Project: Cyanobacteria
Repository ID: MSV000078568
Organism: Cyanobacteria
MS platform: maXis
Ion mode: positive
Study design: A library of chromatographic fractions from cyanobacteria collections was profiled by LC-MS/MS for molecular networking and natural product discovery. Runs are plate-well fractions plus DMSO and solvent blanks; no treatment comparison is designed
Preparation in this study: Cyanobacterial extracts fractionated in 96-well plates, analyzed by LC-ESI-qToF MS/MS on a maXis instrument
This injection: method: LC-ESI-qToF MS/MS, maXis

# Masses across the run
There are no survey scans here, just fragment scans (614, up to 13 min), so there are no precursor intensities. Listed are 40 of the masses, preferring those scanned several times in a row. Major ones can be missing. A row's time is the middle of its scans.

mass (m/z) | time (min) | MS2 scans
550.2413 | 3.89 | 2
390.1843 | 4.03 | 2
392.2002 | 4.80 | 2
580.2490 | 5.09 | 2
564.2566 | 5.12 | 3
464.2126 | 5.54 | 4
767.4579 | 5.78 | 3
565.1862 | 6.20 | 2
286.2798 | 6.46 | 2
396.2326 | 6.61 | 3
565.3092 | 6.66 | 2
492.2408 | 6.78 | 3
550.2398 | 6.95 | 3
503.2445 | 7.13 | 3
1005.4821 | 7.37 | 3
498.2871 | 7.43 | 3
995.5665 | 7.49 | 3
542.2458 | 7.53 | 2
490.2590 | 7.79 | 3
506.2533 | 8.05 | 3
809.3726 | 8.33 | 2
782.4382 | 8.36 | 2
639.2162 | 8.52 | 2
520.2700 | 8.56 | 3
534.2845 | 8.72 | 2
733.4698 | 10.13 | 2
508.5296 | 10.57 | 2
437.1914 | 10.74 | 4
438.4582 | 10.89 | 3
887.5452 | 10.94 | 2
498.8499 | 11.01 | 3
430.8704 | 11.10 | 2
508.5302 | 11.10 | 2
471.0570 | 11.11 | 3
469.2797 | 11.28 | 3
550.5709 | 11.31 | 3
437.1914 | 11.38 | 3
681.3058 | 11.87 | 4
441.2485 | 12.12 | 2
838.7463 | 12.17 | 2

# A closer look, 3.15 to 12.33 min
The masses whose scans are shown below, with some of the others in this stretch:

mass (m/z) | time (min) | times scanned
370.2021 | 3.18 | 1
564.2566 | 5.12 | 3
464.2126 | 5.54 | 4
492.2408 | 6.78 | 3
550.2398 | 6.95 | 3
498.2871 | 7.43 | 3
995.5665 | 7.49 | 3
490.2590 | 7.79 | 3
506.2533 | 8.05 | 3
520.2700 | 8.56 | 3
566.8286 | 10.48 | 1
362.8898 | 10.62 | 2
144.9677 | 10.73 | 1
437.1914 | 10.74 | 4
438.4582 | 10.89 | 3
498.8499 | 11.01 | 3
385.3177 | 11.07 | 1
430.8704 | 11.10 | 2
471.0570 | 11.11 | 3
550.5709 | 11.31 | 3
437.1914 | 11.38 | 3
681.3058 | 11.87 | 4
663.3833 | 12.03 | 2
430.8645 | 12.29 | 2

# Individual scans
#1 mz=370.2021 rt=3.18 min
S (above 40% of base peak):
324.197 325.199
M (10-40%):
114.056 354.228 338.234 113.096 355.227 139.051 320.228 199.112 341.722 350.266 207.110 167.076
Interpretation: Ion formula probably C22H28NO4+.

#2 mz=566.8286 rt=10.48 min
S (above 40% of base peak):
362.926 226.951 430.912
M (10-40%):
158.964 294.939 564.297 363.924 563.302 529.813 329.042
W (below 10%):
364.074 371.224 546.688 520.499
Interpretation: Reads as inorganic or metal-containing ion. A better scan would help confirm this.

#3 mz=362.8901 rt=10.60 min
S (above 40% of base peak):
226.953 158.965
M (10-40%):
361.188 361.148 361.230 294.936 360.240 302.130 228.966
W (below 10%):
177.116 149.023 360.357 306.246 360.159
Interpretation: Reads as inorganic or metal-containing ion.

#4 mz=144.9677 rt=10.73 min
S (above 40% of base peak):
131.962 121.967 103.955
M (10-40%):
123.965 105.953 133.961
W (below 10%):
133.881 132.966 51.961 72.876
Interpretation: Reads as inorganic or metal-containing ion.

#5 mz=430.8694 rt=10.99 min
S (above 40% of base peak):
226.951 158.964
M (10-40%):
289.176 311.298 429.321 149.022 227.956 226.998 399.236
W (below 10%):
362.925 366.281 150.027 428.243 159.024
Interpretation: Reads as inorganic or metal-containing ion. A better scan would help confirm this.

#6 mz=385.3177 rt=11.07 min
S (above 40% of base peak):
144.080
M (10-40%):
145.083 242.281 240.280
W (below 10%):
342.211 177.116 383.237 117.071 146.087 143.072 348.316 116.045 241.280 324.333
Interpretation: Likely tryptamine-C15:0, CCCCCCCCCCCCCCC(=O)NCCc1c[nH]c2ccccc12 or a close isomer (C25H40N2O, [M+H]+). Class: Indoles and derivatives.
Peak assignments:
  117.071 = C9H9+
  144.080 = C10H10N+
Possible structures for C25H40N2O [M+H]+ (probability):
  tryptamine-C15:0, CCCCCCCCCCCCCCC(=O)NCCc1c[nH]c2ccccc12 0.34
  other 0.66

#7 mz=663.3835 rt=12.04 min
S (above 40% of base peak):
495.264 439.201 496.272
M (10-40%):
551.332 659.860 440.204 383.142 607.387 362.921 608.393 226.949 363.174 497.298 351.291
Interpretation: Ion formula probably C37H51N4O7+. This spectrum alone may not be enough to confirm it.
Peak assignments:
  351.291 = C22H39O3+
  363.174 = C27H23O+
  439.201 = C23H27N4O5+
  495.264 = C27H35N4O5+
  496.272 = C29H38NO6+
  607.387 = C35H51N4O5+ (loss of C2O2)

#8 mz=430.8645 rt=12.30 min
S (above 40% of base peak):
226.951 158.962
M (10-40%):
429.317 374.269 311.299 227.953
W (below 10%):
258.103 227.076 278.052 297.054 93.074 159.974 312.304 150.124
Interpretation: Reads as inorganic or metal-containing ion. A better scan would help confirm this.

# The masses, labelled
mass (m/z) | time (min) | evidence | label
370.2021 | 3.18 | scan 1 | tentatively C22H28NO4+
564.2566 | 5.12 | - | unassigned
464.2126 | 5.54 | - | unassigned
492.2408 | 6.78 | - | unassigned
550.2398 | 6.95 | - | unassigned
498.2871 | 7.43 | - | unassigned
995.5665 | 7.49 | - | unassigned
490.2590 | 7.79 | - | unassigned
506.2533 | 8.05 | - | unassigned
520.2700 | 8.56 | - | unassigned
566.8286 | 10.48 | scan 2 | probably an inorganic or metal-containing ion
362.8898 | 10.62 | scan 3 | probably an inorganic or metal-containing ion
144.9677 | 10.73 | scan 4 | probably an inorganic or metal-containing ion
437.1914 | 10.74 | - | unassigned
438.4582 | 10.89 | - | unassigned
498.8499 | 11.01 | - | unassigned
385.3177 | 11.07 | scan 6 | likely tryptamine-C15:0 or an isomer, C25H40N2O [M+H]+
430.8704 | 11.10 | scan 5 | probably an inorganic or metal-containing ion
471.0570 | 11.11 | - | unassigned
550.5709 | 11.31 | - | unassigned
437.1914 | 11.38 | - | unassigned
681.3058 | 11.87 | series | likely a PEG-type polymer or detergent, in a series with steps of C2H4O
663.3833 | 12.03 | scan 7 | tentatively C37H51N4O7+
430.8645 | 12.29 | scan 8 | probably an inorganic or metal-containing ion